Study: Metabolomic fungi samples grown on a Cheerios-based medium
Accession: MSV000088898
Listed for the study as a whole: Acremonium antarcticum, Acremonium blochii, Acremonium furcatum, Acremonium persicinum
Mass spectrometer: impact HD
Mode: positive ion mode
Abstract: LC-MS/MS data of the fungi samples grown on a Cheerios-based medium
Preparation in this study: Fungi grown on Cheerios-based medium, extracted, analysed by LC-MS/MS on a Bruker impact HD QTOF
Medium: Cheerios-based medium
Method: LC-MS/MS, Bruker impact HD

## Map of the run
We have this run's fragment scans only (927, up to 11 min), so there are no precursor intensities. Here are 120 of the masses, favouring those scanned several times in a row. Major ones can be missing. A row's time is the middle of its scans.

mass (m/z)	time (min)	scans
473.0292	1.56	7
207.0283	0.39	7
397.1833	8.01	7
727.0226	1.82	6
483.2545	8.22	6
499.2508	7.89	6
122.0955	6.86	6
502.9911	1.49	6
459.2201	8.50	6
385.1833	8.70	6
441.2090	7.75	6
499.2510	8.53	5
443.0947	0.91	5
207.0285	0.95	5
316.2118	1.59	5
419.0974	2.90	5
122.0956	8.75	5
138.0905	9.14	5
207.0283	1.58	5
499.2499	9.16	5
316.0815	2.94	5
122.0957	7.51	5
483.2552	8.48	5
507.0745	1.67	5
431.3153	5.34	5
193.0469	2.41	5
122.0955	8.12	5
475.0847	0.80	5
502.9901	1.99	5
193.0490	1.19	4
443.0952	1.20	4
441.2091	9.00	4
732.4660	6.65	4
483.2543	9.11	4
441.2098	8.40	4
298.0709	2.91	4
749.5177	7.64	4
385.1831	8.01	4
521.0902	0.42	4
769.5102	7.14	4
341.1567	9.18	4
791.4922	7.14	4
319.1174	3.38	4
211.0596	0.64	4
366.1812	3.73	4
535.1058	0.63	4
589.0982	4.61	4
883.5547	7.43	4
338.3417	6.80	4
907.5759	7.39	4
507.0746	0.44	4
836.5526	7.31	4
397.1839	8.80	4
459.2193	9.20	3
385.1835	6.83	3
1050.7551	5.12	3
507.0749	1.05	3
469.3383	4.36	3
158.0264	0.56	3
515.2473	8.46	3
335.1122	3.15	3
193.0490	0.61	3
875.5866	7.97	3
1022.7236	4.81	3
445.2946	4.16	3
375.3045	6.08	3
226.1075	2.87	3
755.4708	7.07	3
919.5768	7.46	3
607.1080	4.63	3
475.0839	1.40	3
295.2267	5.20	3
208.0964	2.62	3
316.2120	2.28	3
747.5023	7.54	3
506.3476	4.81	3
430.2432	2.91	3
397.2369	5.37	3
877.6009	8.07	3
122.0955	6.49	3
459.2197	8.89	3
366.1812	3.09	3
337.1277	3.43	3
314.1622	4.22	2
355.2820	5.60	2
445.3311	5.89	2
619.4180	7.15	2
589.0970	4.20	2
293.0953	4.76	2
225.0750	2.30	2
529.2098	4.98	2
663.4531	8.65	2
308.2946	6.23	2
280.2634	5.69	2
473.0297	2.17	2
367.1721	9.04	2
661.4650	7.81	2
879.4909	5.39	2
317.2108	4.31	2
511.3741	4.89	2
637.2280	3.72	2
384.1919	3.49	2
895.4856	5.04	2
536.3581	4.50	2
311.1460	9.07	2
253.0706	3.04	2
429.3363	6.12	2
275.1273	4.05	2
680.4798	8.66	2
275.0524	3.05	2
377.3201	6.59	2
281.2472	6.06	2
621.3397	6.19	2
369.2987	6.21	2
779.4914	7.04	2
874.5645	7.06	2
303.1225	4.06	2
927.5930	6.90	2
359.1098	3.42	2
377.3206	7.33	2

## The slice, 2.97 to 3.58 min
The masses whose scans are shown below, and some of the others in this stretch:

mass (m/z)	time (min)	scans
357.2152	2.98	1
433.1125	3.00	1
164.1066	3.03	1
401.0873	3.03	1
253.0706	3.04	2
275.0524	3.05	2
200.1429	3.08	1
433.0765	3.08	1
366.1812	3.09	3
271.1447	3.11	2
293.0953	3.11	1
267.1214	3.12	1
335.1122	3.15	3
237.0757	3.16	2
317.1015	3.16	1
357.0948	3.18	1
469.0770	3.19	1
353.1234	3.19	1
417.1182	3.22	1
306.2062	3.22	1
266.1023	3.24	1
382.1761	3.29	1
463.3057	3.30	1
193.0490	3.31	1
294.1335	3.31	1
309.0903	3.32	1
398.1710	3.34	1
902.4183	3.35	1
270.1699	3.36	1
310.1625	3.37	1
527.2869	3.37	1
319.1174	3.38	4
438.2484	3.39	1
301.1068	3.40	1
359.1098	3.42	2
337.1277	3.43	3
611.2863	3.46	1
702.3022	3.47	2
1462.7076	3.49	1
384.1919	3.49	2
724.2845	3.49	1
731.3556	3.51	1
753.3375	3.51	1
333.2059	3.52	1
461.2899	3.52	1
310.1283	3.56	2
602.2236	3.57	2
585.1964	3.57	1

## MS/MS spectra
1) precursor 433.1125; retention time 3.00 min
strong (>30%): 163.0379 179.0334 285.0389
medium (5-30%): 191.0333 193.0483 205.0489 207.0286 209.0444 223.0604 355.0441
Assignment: The ion is C21H21O10+. Estimated probability 0.98.
Peak assignments:
m/z 355.0441 C18H11O8+
m/z 285.0389 C15H9O6+ (loss of C6H12O4)
m/z 223.0604 C11H11O5+
m/z 209.0444 C10H9O5+
m/z 207.0286 C10H7O5+
m/z 205.0489 C11H9O4+
m/z 193.0483 C10H9O4+
m/z 191.0333 C10H7O4+
m/z 179.0334 C9H7O4+
m/z 163.0379 C9H7O3+

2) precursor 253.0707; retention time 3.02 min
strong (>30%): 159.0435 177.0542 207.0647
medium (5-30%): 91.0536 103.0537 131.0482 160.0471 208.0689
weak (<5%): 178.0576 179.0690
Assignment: [M+H]+ of C12H12O6; best candidate, uncertain: COc1c(C)c2c(c(O)c1CC(=O)O)C(=O)OC2. Estimated probability 0.56. Likely class: Isocoumarans.
Peak assignments:
m/z 207.0647 C11H11O4+ (loss of CH2O2)
m/z 179.0690 C10H11O3+ (loss of C2H2O3)
m/z 177.0542 C10H9O3+ (loss of C2H4O3)
m/z 159.0435 C10H7O2+ (loss of C2H6O4)
m/z 131.0482 C9H7O+ (loss of C3H6O5)
m/z 103.0537 C8H7+ (loss of C4H6O6)
m/z 91.0536 C7H7+ (loss of C5H6O6)
Ranked candidates for C12H12O6 [M+H]+:
COc1c(C)c2c(c(O)c1CC(=O)O)C(=O)OC2 0.56
none of these 0.44

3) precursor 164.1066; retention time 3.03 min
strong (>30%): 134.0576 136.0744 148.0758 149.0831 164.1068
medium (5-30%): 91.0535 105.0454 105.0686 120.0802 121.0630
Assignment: Likely formula C10H13NO ([M+H]+, ion C10H14NO+). Estimated probability 0.84.
Peak assignments:
m/z 164.1068 C10H14NO+ precursor
m/z 149.0831 C9H11NO+•
m/z 148.0758 C9H10NO+ (loss of CH4)
m/z 136.0744 C8H10NO+ (loss of C2H4)
m/z 120.0802 C8H10N+ (loss of C2H4O)
m/z 105.0686 C8H9+ (loss of C2H5NO)
m/z 91.0535 C7H7+ (loss of C3H7NO)

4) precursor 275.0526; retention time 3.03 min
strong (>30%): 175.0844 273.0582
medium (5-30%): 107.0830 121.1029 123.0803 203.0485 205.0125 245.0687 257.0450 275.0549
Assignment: Comes out with scan 2, and the two masses fit one molecule, C12H12O6, as [M+H]+ there and [M+Na]+ here. That would make the ion C12H12NaO6+.

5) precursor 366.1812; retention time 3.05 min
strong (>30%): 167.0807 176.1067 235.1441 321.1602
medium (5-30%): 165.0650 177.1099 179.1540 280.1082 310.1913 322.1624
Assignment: [M+H]+, C21H23N3O3, CC1(C)C2CC34CCCN3C(=O)C2(CC12Nc1ccccc1C2=O)NC4=O, Brevianamide A [level 2].
Peak assignments:
m/z 310.1913 C19H24N3O+ (loss of C2O2)
m/z 235.1441 C13H19N2O2+ (loss of C8H5NO)
m/z 179.1540 C11H19N2+ (loss of C10H5NO3)
m/z 176.1067 C11H14NO+ (loss of C10H10N2O2)
m/z 167.0807 C8H11N2O2+ (loss of C13H13NO)
m/z 165.0650 C8H9N2O2+

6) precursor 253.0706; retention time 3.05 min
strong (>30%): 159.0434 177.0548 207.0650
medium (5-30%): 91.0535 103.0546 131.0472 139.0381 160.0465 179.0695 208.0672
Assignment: [M+H]+ of C12H12O6; best candidate, uncertain: COc1c(C)c2c(c(O)c1CC(=O)O)C(=O)OC2. Estimated probability 0.56. Likely class: Isocoumarans.
Peak assignments:
m/z 207.0650 C11H11O4+ (loss of CH2O2)
m/z 179.0695 C10H11O3+ (loss of C2H2O3)
m/z 177.0548 C10H9O3+ (loss of C2H4O3)
m/z 159.0434 C10H7O2+ (loss of C2H6O4)
m/z 139.0381 C7H7O3+ (loss of C5H6O3)
m/z 103.0546 C8H7+ (loss of C4H6O6)
m/z 91.0535 C7H7+ (loss of C5H6O6)
Ranked candidates for C12H12O6 [M+H]+:
COc1c(C)c2c(c(O)c1CC(=O)O)C(=O)OC2 0.56
none of these 0.44

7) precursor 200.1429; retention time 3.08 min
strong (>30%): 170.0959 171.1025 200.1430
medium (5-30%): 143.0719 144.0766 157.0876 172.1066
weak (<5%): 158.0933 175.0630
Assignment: Likely formula C14H17N ([M+H]+, ion C14H18N+). Estimated probability 0.98. Likely class: Quinolines and derivatives.
Peak assignments:
m/z 200.1430 C14H18N+ precursor
m/z 170.0959 C12H12N+ (loss of C2H6)
m/z 157.0876 C11H11N+•
m/z 143.0719 C10H9N+•

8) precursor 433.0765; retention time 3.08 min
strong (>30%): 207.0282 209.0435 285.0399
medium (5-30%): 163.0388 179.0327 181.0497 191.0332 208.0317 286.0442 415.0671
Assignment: Likely formula C20H16O11 ([M+H]+, ion C20H17O11+). Estimated probability 0.71.
Peak assignments:
m/z 209.0435 C10H9O5+
m/z 207.0282 C10H7O5+
m/z 191.0332 C10H7O4+
m/z 181.0497 C9H9O4+
m/z 179.0327 C9H7O4+
m/z 163.0388 C9H7O3+

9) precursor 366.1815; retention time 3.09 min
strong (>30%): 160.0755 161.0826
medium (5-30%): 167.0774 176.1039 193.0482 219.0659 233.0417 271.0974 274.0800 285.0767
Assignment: Tentatively Brevianamide A, CC1(C)C2CC34CCCN3C(=O)C2(CC12Nc1ccccc1C2=O)N=C4O or a related isomer (C21H23N3O3, [M+H]+). Estimated probability 0.68. Likely class: Indoles and derivatives. This scan alone may not settle the call.
Peak assignments:
m/z 271.0974 C19H13NO+•
m/z 219.0659 C15H9NO+•
m/z 193.0482 C8H7N3O3+•
m/z 161.0826 C10H11NO+•
m/z 160.0755 C10H10NO+
Ranked candidates for C21H23N3O3 [M+H]+:
Brevianamide A, CC1(C)C2CC34CCCN3C(=O)C2(CC12Nc1ccccc1C2=O)N=C4O 0.42
Brevianamide C, CC(C)C1CC23CCCN2C(=O)C1(C=C1Nc2ccccc2C1=O)NC3=O 0.10
Brevianamide Y, CC1(C)C2CC34CCCN3C(=O)C2(CC12C(=O)Nc1ccccc12)NC4=O 0.07
Brevianamide D, CC(C)C1CC2(C=C3Nc4ccccc4C3=O)NC(=O)C13CCCN3C2=O 0.06
none of these 0.35

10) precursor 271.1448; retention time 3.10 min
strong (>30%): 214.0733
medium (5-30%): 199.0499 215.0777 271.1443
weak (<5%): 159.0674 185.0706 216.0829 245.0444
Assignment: Quinolactacin A, C16H18N2O2, [M+H]+, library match (level 2). SMILES CCC(C)C1NC(=O)c2c1n(C)c1ccccc1c2=O. Compound class: Organoheterocyclic compounds / Quinolines and derivatives.
Peak assignments:
m/z 271.1443 C16H19N2O2+ precursor
m/z 214.0733 C12H10N2O2+•
m/z 199.0499 C11H7N2O2+ (loss of C5H12)
m/z 185.0706 C11H9N2O+ (loss of C5H10O)

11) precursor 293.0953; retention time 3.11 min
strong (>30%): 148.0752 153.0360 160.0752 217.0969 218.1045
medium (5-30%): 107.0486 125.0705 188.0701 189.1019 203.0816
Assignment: Likely formula C14H16N2O3S ([M+H]+, ion C14H17N2O3S+). Estimated probability 0.99.
Peak assignments:
m/z 218.1045 C12H14N2O2+•
m/z 217.0969 C12H13N2O2+ (loss of C2H4OS)
m/z 203.0816 C11H11N2O2+ (loss of C3H6OS)
m/z 189.1019 C11H13N2O+ (loss of C3H4O2S)
m/z 188.0701 C11H10NO2+ (loss of C3H7NOS)
m/z 160.0752 C10H10NO+ (loss of C4H7NO2S)
m/z 153.0360 C8H9OS+ (loss of C6H8N2O2)
m/z 148.0752 C9H10NO+ (loss of C5H7NO2S)
m/z 125.0705 C6H9N2O+ (loss of C8H8O2S)
m/z 107.0486 C7H7O+ (loss of C7H10N2O2S)
Ranked candidates for C14H16N2O3S [M+H]+:
CSC1C(=O)N(C)C(=Cc2ccc(O)cc2)C(=O)N1C (in silico) 0.19
none of these 0.81

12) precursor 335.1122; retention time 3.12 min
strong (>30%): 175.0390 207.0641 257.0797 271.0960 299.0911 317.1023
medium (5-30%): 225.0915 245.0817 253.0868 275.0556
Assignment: Likely formula C17H18O7 ([M+H]+, ion C17H19O7+). Estimated probability 0.93.
Peak assignments:
m/z 317.1023 C17H17O6+ (loss of H2O)
m/z 299.0911 C17H15O5+ (loss of 2 H2O)
m/z 271.0960 C16H15O4+ (loss of CH2O2 + H2O)
m/z 257.0797 C15H13O4+ (loss of C2H6O3)
m/z 207.0641 C11H11O4+ (loss of C6H8O3)
m/z 175.0390 C10H7O3+ (loss of C7H12O4)

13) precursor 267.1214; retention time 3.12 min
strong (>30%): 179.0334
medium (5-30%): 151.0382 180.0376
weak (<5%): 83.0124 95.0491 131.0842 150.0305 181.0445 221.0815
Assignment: Likely formula C14H18O5 ([M+H]+, ion C14H19O5+). Estimated probability 0.91.
Peak assignments:
m/z 179.0334 C9H7O4+ (loss of C5H12O)
m/z 151.0382 C8H7O3+ (loss of C6H12O2)

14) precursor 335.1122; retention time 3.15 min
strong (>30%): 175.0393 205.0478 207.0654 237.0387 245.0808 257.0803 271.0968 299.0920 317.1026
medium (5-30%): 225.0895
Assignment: Likely formula C17H18O7 ([M+H]+, ion C17H19O7+). Estimated probability 0.91.
Peak assignments:
m/z 271.0968 C16H15O4+ (loss of CH2O2 + H2O)
m/z 257.0803 C15H13O4+ (loss of C2H6O3)
m/z 245.0808 C14H13O4+ (loss of C3H6O3)
m/z 237.0387 C11H9O6+ (loss of C6H10O)
m/z 225.0895 C15H13O2+ (loss of C2H6O5)
m/z 207.0654 C11H11O4+ (loss of C6H8O3)
m/z 205.0478 C11H9O4+ (loss of C6H10O3)
m/z 175.0393 C10H7O3+ (loss of C7H12O4)

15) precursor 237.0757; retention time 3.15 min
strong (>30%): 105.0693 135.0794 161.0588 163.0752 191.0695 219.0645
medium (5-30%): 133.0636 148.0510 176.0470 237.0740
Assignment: Likely formula C12H12O5 ([M+H]+, ion C12H13O5+). Estimated probability 0.95.
Peak assignments:
m/z 237.0740 C12H13O5+ precursor
m/z 219.0645 C12H11O4+ (loss of H2O)
m/z 191.0695 C11H11O3+ (loss of CH2O2)
m/z 176.0470 C10H8O3+•
m/z 163.0752 C10H11O2+ (loss of C2H2O3)
m/z 161.0588 C10H9O2+ (loss of C2H4O3)
m/z 148.0510 C9H8O2+•
m/z 135.0794 C9H11O+ (loss of C3H2O4)
m/z 133.0636 C9H9O+ (loss of C3H4O4)
m/z 105.0693 C8H9+ (loss of C4H4O5)

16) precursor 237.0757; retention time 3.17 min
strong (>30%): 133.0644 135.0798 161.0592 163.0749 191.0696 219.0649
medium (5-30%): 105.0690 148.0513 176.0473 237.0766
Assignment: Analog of 7,8-dihydroxy-3,5,7-trimethyl-8H-isochromen-6-one (CC1=CC2=C(C)C(=O)C(C)(O)C(O)C2=CO1); mass difference +13.9793, +O -H2. That gives C12H12O5 ([M+H]+). The formula is firmer than the structure.
Peak assignments:
m/z 237.0766 C12H13O5+ precursor
m/z 219.0649 C12H11O4+ (loss of H2O)
m/z 191.0696 C11H11O3+ (loss of CH2O2)
m/z 163.0749 C10H11O2+ (loss of C2H2O3)
m/z 161.0592 C10H9O2+ (loss of C2H4O3)
m/z 148.0513 C9H8O2+•
m/z 135.0798 C9H11O+ (loss of C3H2O4)
m/z 133.0644 C9H9O+ (loss of C3H4O4)
m/z 105.0690 C8H9+ (loss of C4H4O5)

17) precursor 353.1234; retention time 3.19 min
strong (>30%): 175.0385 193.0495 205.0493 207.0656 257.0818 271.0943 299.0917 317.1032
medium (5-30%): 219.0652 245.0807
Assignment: The ion is C17H21O8+. Estimated probability 0.95.
Peak assignments:
m/z 299.0917 C17H15O5+ (loss of 3 H2O)
m/z 271.0943 C16H15O4+
m/z 245.0807 C14H13O4+ (loss of C3H8O4)
m/z 219.0652 C12H11O4+ (loss of C5H10O4)
m/z 205.0493 C11H9O4+ (loss of C6H12O4)
m/z 193.0495 C10H9O4+ (loss of C7H12O4)
m/z 175.0385 C10H7O3+ (loss of C7H14O5)

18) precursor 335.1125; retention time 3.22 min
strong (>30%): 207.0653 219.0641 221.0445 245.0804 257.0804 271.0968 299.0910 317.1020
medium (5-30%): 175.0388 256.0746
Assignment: The ion is C17H19O7+. Estimated probability 1.00.
Peak assignments:
m/z 317.1020 C17H17O6+ (loss of H2O)
m/z 299.0910 C17H15O5+ (loss of 2 H2O)
m/z 271.0968 C16H15O4+ (loss of CH2O2 + H2O)
m/z 257.0804 C15H13O4+ (loss of C2H6O3)
m/z 245.0804 C14H13O4+ (loss of C3H6O3)
m/z 221.0445 C11H9O5+ (loss of C6H10O2)
m/z 219.0641 C12H11O4+ (loss of C5H8O3)
m/z 207.0653 C11H11O4+ (loss of C6H8O3)
m/z 175.0388 C10H7O3+ (loss of C7H12O4)

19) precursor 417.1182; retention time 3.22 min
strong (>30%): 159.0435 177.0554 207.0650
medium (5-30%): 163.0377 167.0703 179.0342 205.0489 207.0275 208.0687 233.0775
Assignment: Best ion formula, uncertain: C21H21O9+. Estimated probability 0.86.
Peak assignments:
m/z 207.0650 C11H11O4+
m/z 207.0275 C10H7O5+
m/z 205.0489 C11H9O4+
m/z 179.0342 C9H7O4+
m/z 167.0703 C9H11O3+
m/z 163.0377 C9H7O3+
m/z 159.0435 C10H7O2+

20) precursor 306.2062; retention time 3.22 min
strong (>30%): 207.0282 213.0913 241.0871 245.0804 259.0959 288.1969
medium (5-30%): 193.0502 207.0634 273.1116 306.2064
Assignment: Best ion formula, uncertain: C18H28NO3+. Much of the strong signal is not assigned to this ion.

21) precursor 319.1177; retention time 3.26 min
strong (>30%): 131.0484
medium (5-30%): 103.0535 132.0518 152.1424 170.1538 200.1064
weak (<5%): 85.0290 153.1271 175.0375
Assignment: Likely formula C17H18O6 ([M+H]+, ion C17H19O6+). Estimated probability 0.84.
Peak assignments:
m/z 131.0484 C9H7O+ (loss of C8H12O5)
m/z 103.0535 C8H7+
Ranked candidates for C17H18O6 [M+H]+:
COC(=O)C1=CC(O)C(OC(=O)C=Cc2ccccc2)C(O)C1 0.13
none of these 0.87

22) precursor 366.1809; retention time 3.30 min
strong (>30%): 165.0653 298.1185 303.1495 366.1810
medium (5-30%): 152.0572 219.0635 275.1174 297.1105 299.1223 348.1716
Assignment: The ion is C21H24N3O3+. Estimated probability 1.00.
Peak assignments:
m/z 366.1810 C21H24N3O3+ precursor
m/z 303.1495 C20H19N2O+ (loss of CH5NO2)
m/z 298.1185 C16H16N3O3+ (loss of C5H8)
m/z 297.1105 C16H15N3O3+•
m/z 275.1174 C18H15N2O+ (loss of C3H9NO2)
m/z 219.0635 C10H9N3O3+•
m/z 165.0653 C8H9N2O2+
m/z 152.0572 C7H8N2O2+•

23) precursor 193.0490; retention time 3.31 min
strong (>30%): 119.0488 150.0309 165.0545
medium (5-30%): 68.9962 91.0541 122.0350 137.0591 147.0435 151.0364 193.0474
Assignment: The ion is C10H9O4+. May be an in-source fragment. Estimated probability 1.00.
Peak assignments:
m/z 193.0474 C10H9O4+ precursor
m/z 165.0545 C9H9O3+ (loss of CO)
m/z 150.0309 C8H6O3+•
m/z 147.0435 C9H7O2+ (loss of CH2O2)
m/z 137.0591 C8H9O2+ (loss of C2O2)
m/z 122.0350 C7H6O2+•
m/z 119.0488 C8H7O+ (loss of C2H2O3)
m/z 91.0541 C7H7+ (loss of C3H2O4)
m/z 68.9962 C3HO2+ (loss of C7H8O2)

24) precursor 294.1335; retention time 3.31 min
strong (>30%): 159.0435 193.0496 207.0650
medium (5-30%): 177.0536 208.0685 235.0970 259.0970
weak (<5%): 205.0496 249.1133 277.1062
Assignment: The ion is C15H20NO5+. Estimated probability 0.98.
Peak assignments:
m/z 207.0650 C11H11O4+ (loss of C4H9NO)
m/z 205.0496 C11H9O4+ (loss of C4H11NO)
m/z 193.0496 C10H9O4+ (loss of C5H11NO)
m/z 177.0536 C10H9O3+ (loss of C5H11NO2)
m/z 159.0435 C10H7O2+ (loss of C5H13NO3)

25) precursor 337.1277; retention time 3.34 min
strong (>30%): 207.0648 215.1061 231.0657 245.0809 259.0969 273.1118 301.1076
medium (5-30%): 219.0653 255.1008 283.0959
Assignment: [M+H]+ of C17H20O7; probably COc1c(C)c2c(c(O)c1CC=C(C)C(O)CC(=O)O)C(=O)OC2 or a near isomer. Estimated probability 0.77. Likely class: Isocoumarans.
Peak assignments:
m/z 283.0959 C17H15O4+ (loss of 3 H2O)
m/z 273.1118 C16H17O4+ (loss of CH2O2 + H2O)
m/z 255.1008 C16H15O3+
m/z 245.0809 C14H13O4+ (loss of C3H8O3)
m/z 219.0653 C12H11O4+ (loss of C5H10O3)
m/z 215.1061 C14H15O2+ (loss of C3H6O5)
m/z 207.0648 C11H11O4+ (loss of C6H10O3)
Ranked candidates for C17H20O7 [M+H]+:
COc1c(C)c2c(c(O)c1CC=C(C)C(O)CC(=O)O)C(=O)OC2 0.10
none of these 0.90

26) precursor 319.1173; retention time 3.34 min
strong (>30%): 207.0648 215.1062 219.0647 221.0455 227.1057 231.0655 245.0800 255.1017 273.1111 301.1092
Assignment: Appears at about the same time as scan 25, and together they fit one molecule, C17H20O7, as [M+H]+ there and [M+H-H2O]+ here. That would make the ion C17H19O6+.
Peak assignments:
m/z 273.1111 C16H17O4+ (loss of CH2O2)
m/z 255.1017 C16H15O3+ (loss of CH2O2 + H2O)
m/z 245.0800 C14H13O4+ (loss of C3H6O2)
m/z 227.1057 C15H15O2+ (loss of C2H4O4)
m/z 219.0647 C12H11O4+ (loss of C5H8O2)
m/z 215.1062 C14H15O2+ (loss of C3H4O4)
m/z 207.0648 C11H11O4+ (loss of C6H8O2)

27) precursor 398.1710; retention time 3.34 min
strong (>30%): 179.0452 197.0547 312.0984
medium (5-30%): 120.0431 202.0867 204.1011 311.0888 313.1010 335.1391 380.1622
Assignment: Likely formula C21H23N3O5 ([M+H]+, ion C21H24N3O5+). Estimated probability 0.78.
Peak assignments:
m/z 335.1391 C20H19N2O3+ (loss of CH5NO2)
m/z 312.0984 C18H16O5+•
m/z 204.1011 C12H14NO2+ (loss of C9H10N2O3)
m/z 197.0547 C8H9N2O4+
m/z 179.0452 C8H7N2O3+
m/z 120.0431 C7H6NO+

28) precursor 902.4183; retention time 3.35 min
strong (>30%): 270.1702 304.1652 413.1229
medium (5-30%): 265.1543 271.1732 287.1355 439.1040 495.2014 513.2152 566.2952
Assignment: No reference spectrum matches. No confident formula.

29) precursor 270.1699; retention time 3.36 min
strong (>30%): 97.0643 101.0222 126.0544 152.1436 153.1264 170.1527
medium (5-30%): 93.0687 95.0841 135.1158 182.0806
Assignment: The ion is C14H24NO4+. Estimated probability 0.93.
Peak assignments:
m/z 182.0806 C9H12NO3+ (loss of C5H12O)
m/z 170.1527 C10H20NO+ (loss of C4H4O3)
m/z 153.1264 C10H17O+ (loss of C4H7NO3)
m/z 152.1436 C10H18N+ (loss of C4H6O4)
m/z 135.1158 C10H15+ (loss of C4H9NO4)
m/z 126.0544 C6H8NO2+ (loss of C8H16O2)
m/z 101.0222 C4H5O3+ (loss of C10H19NO)
m/z 97.0643 C6H9O+ (loss of C8H15NO3)
m/z 93.0687 C7H9+ (loss of C7H15NO4)

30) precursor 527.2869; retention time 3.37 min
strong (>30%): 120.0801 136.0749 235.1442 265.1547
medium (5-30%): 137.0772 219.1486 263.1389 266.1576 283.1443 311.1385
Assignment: Likely formula C28H38N4O6 ([M+H]+, ion C28H39N4O6+). Estimated probability 1.00. Likely class: Polypeptides.
Peak assignments:
m/z 311.1385 C18H19N2O3+
m/z 283.1443 C17H19N2O2+
m/z 265.1547 C14H21N2O3+
m/z 263.1389 C14H19N2O3+
m/z 235.1442 C13H19N2O2+
m/z 219.1486 C13H19N2O+
m/z 136.0749 C8H10NO+
m/z 120.0801 C8H10N+
Ranked candidates for C28H38N4O6 [M+H]+:
CC(C)C(N)C(=O)NC(Cc1ccc(O)cc1)C(=O)NC(Cc1ccccc1)C(=O)NC(C(=O)O)C(C)C (in silico) 0.19
none of these 0.81

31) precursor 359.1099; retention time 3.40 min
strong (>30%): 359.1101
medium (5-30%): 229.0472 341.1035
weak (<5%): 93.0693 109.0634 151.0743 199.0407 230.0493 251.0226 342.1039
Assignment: Comes out with scan 25, and the two masses fit one molecule, C17H20O7, as [M+H]+ there and [M+Na]+ here. The ion is then C17H20NaO7+.
Peak assignments:
m/z 359.1101 C17H20NaO7+ precursor
m/z 229.0472 C11H10NaO4+ (loss of C6H10O3)
m/z 151.0743 C9H11O2+
m/z 109.0634 C7H9O+
m/z 93.0693 C7H9+
Ranked candidates for C17H20O7 [M+Na]+:
COc1c(C)c2c(c(O)c1CC=C(C)CCC(=O)OO)C(=O)OC2 0.21
COc1c(C)c2c(c(O)c1CC=C(C)C(O)CC(=O)O)C(=O)OC2 0.17
none of these 0.62

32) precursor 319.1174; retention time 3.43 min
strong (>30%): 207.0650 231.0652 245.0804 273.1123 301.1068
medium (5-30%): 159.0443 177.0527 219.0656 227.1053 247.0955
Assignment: Comes out with scan 25, and together they fit one molecule, C17H20O7, as [M+H]+ there and [M+H-H2O]+ here. That would make the ion C17H19O6+.
Peak assignments:
m/z 301.1068 C17H17O5+ (loss of H2O)
m/z 273.1123 C16H17O4+ (loss of CH2O2)
m/z 247.0955 C14H15O4+ (loss of C3H4O2)
m/z 245.0804 C14H13O4+ (loss of C3H6O2)
m/z 231.0652 C13H11O4+ (loss of C4H8O2)
m/z 227.1053 C15H15O2+ (loss of C2H4O4)
m/z 207.0650 C11H11O4+ (loss of C6H8O2)
m/z 159.0443 C10H7O2+ (loss of C7H12O4)

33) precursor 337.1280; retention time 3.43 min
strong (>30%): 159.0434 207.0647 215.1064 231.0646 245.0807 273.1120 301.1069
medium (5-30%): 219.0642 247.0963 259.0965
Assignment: [M+H]+ of C17H20O7; probably COc1c(C)c2c(c(O)c1CC=C(C)C(O)CC(=O)O)C(=O)OC2 or a near isomer. Estimated probability 0.77. Likely class: Isocoumarans.
Peak assignments:
m/z 301.1069 C17H17O5+ (loss of 2 H2O)
m/z 273.1120 C16H17O4+ (loss of CH2O2 + H2O)
m/z 259.0965 C15H15O4+ (loss of C2H6O3)
m/z 247.0963 C14H15O4+ (loss of C3H6O3)
m/z 245.0807 C14H13O4+ (loss of C3H8O3)
m/z 231.0646 C13H11O4+ (loss of C4H10O3)
m/z 219.0642 C12H11O4+ (loss of C5H10O3)
m/z 215.1064 C14H15O2+ (loss of C3H6O5)
m/z 207.0647 C11H11O4+ (loss of C6H10O3)
m/z 159.0434 C10H7O2+ (loss of C7H14O5)
Ranked candidates for C17H20O7 [M+H]+:
COc1c(C)c2c(c(O)c1CC=C(C)C(O)CC(=O)O)C(=O)OC2 0.10
none of these 0.90

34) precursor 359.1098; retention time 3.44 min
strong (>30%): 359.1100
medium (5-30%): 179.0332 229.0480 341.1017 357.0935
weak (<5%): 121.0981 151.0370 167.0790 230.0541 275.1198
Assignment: Appears at about the same time as scan 25, and the two masses fit one molecule, C17H20O7, as [M+H]+ there and [M+Na]+ here. The ion is then C17H20NaO7+.
Peak assignments:
m/z 359.1100 C17H20NaO7+ precursor
m/z 229.0480 C13H9O4+
m/z 179.0332 C9H7O4+ (loss of C8H13NaO3)
Ranked candidates for C17H20O7 [M+Na]+:
COc1c(C)c2c(c(O)c1CC=C(C)C(O)CC(=O)O)C(=O)OC2 0.11
brevicolide B, COc1c(C)c2c(c(O)c1CC(O)C1(C)CCC(=O)O1)C(=O)OC2 0.08
COc1c(C)c2c(c(O)c1CC=C(C)CCC(=O)OO)C(=O)OC2 0.06
none of these 0.75

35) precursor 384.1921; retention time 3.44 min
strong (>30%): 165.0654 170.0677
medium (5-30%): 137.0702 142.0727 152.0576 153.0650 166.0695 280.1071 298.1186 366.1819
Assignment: Likely formula C21H25N3O4 ([M+H]+, ion C21H26N3O4+). Estimated probability 0.97.
Peak assignments:
m/z 280.1071 C16H14N3O2+ (loss of C5H12O2)
m/z 170.0677 C7H10N2O3+•
m/z 165.0654 C8H9N2O2+
m/z 153.0650 C7H9N2O2+
m/z 152.0576 C7H8N2O2+•
m/z 137.0702 C7H9N2O+
Ranked candidates for C21H25N3O4 [M+H]+:
C=CC(C)(C)C12Nc3ccccc3C1(O)CC1C(=O)N3CCCC3(O)C(=O)N12 (in silico) 0.12
CC(C)CC1N2C(=O)C3CCCN3C(=O)C2(O)CC12C(=O)Nc1ccccc12 0.03
none of these 0.85

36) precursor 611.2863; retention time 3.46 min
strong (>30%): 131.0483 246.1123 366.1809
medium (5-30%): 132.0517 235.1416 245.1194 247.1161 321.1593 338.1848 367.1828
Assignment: Best ion formula, uncertain: C35H39N4O6+. Estimated probability 0.84.
Peak assignments:
m/z 366.1809 C21H24N3O3+
m/z 338.1848 C20H24N3O2+
m/z 321.1593 C20H21N2O2+
m/z 246.1123 C14H16NO3+
m/z 131.0483 C9H7O+

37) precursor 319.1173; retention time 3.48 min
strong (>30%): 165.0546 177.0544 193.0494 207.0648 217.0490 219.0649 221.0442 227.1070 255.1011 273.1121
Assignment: Comes out with scan 25, and together they fit one molecule, C17H20O7, as [M+H]+ there and [M+H-H2O]+ here. The ion is then C17H19O6+.
Peak assignments:
m/z 273.1121 C16H17O4+ (loss of CH2O2)
m/z 255.1011 C16H15O3+ (loss of CH2O2 + H2O)
m/z 227.1070 C15H15O2+ (loss of C2H4O4)
m/z 221.0442 C11H9O5+ (loss of C6H10O)
m/z 219.0649 C12H11O4+ (loss of C5H8O2)
m/z 217.0490 C12H9O4+ (loss of C5H10O2)
m/z 207.0648 C11H11O4+ (loss of C6H8O2)
m/z 193.0494 C10H9O4+ (loss of C7H10O2)
m/z 177.0544 C10H9O3+ (loss of C7H10O3)
m/z 165.0546 C9H9O3+ (loss of C8H10O3)
Ranked candidates:
COc1c(C)c2c(c(O)c1CC=C(C)C(O)CC(=O)O)C(=O)OC2 as [M+H-H2O]+ 0.11
Mycochromenic acid, COc1c(C)c2c(c3c1C=CC(C)(CCC(=O)O)O3)C(=O)OC2 as [M+H]+ 0.04
none of these 0.85

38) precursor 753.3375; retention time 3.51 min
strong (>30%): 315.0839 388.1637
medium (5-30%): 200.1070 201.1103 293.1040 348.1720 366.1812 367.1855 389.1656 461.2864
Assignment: Best ion formula, uncertain: C42H46N6NaO6+. Another ion of the same compound would help confirm this. Estimated probability 0.82.
Peak assignments:
m/z 293.1040 C19H14N2Na+
m/z 200.1070 C13H14NO+

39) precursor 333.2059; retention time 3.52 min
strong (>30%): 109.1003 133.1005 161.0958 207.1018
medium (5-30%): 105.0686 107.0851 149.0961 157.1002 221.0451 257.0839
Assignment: The ion is C20H29O4+. Estimated probability 0.99.
Peak assignments:
m/z 207.1018 C12H15O3+ (loss of C8H14O)
m/z 161.0958 C11H13O+ (loss of C9H16O3)
m/z 157.1002 C12H13+ (loss of C8H16O4)
m/z 149.0961 C10H13O+ (loss of C10H16O3)
m/z 133.1005 C10H13+
m/z 109.1003 C8H13+
m/z 107.0851 C8H11+
m/z 105.0686 C8H9+

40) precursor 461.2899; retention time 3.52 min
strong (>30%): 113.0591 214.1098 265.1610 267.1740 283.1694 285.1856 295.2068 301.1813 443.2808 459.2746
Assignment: Best ion formula, uncertain: C27H41O6+.

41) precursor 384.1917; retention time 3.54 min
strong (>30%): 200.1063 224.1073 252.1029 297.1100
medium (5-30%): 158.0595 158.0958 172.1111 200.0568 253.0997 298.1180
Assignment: Likely formula C21H25N3O4 ([M+H]+, ion C21H26N3O4+). Estimated probability 0.99.
Peak assignments:
m/z 298.1180 C16H16N3O3+ (loss of C5H10O)
m/z 297.1100 C18H17O4+ (loss of C3H9N3)
m/z 253.0997 C20H13+
m/z 200.1063 C13H14NO+ (loss of C8H12N2O3)
m/z 200.0568 C11H8N2O2+•
m/z 172.1111 C12H14N+
m/z 158.0958 C11H12N+
m/z 158.0595 C10H8NO+
Ranked candidates for C21H25N3O4 [M+H]+:
C=CC(C)(C)C12Nc3ccccc3C1(O)CC1(O)C(=O)N3CCCC3C(=O)N12 (in silico) 0.06
CC(C)CC1N2C(=O)C3CCCN3C(=O)C2(O)CC12C(=O)Nc1ccccc12 0.03
C=CC(C)(C)C1(CC2(O)NC(=O)C3CCCN3C2=O)C(=O)Nc2ccccc21 (in silico) 0.03
none of these 0.88

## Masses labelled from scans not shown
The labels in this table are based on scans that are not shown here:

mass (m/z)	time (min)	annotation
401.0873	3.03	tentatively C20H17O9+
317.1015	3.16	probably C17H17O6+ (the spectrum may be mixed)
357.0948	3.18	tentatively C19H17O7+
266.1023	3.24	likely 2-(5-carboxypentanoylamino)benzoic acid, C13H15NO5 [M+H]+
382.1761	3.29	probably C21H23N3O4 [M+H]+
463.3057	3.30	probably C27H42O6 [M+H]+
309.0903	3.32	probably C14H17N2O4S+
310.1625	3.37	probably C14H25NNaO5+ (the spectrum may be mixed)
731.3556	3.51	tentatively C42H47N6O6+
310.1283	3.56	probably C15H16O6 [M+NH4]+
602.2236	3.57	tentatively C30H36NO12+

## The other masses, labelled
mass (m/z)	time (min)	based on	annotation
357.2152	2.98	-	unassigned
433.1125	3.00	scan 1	C21H21O10+
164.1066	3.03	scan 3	probably C10H13NO [M+H]+
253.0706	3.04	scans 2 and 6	tentatively COc1c(C)c2c(c(O)c1CC(=O)O)C(=O)OC2, C12H12O6 [M+H]+
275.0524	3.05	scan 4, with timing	probably [M+Na]+ of the molecule that gives 253.0706 (tentatively COc1c(C)c2c(c(O)c1CC(=O)O)C(=O)OC2)
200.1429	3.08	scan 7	probably C14H17N [M+H]+
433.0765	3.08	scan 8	probably C20H16O11 [M+H]+
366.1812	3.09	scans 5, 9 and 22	putatively Brevianamide A, C21H23N3O3 [M+H]+
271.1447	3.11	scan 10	putatively Quinolactacin A, C16H18N2O2 [M+H]+
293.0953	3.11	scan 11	probably C14H16N2O3S [M+H]+
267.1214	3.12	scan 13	probably C14H18O5 [M+H]+
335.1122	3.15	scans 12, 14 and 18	probably C17H18O7 [M+H]+
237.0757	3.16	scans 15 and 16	probably C12H12O5 [M+H]+
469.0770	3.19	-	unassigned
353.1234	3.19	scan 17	C17H21O8+
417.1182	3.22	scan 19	tentatively C21H21O9+
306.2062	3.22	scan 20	tentatively C18H28NO3+ (the spectrum may be mixed)
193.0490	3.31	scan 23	C10H9O4+
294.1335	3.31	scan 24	C15H20NO5+
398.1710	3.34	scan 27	probably C21H23N3O5 [M+H]+
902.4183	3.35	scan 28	unassigned
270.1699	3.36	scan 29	C14H24NO4+
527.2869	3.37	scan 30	probably C28H38N4O6 [M+H]+
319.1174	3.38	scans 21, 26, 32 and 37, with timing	probably [M+H-H2O]+ of the molecule that gives 337.1277 (C17H20O7)
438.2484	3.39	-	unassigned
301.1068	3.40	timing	probably [M+H-2H2O]+ of the molecule that gives 337.1277 (C17H20O7)
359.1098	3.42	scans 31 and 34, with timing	probably [M+Na]+ of the molecule that gives 337.1277 (C17H20O7)
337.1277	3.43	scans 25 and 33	likely COc1c(C)c2c(c(O)c1CC=C(C)C(O)CC(=O)O)C(=O)OC2 or an isomer, C17H20O7 [M+H]+
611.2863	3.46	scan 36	tentatively C35H39N4O6+
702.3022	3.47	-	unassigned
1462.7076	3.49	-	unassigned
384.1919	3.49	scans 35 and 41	probably C21H25N3O4 [M+H]+
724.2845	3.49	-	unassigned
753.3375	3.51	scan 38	tentatively C42H46N6NaO6+
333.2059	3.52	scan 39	C20H29O4+
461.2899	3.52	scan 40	tentatively C27H41O6+
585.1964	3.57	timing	probably [2M+H]+ of the molecule that gives 310.1283 (C15H16O6)

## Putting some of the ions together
- At 3.04 min, 2 masses probably come from one molecule, tentatively COc1c(C)c2c(c(O)c1CC(=O)O)C(=O)OC2 (C12H12O6): 253.0706 [M+H]+ and 275.0524 [M+Na]+.
- At 3.43 min, 4 masses probably come from one molecule, likely COc1c(C)c2c(c(O)c1CC=C(C)C(O)CC(=O)O)C(=O)OC2 or an isomer (C17H20O7): 337.1277 [M+H]+, 359.1098 [M+Na]+, 319.1174 [M+H-H2O]+ and 301.1068 [M+H-2H2O]+.
- At 3.56 min, 2 masses probably come from one molecule, C15H16O6: 310.1283 [M+NH4]+ and 585.1964 [2M+H]+.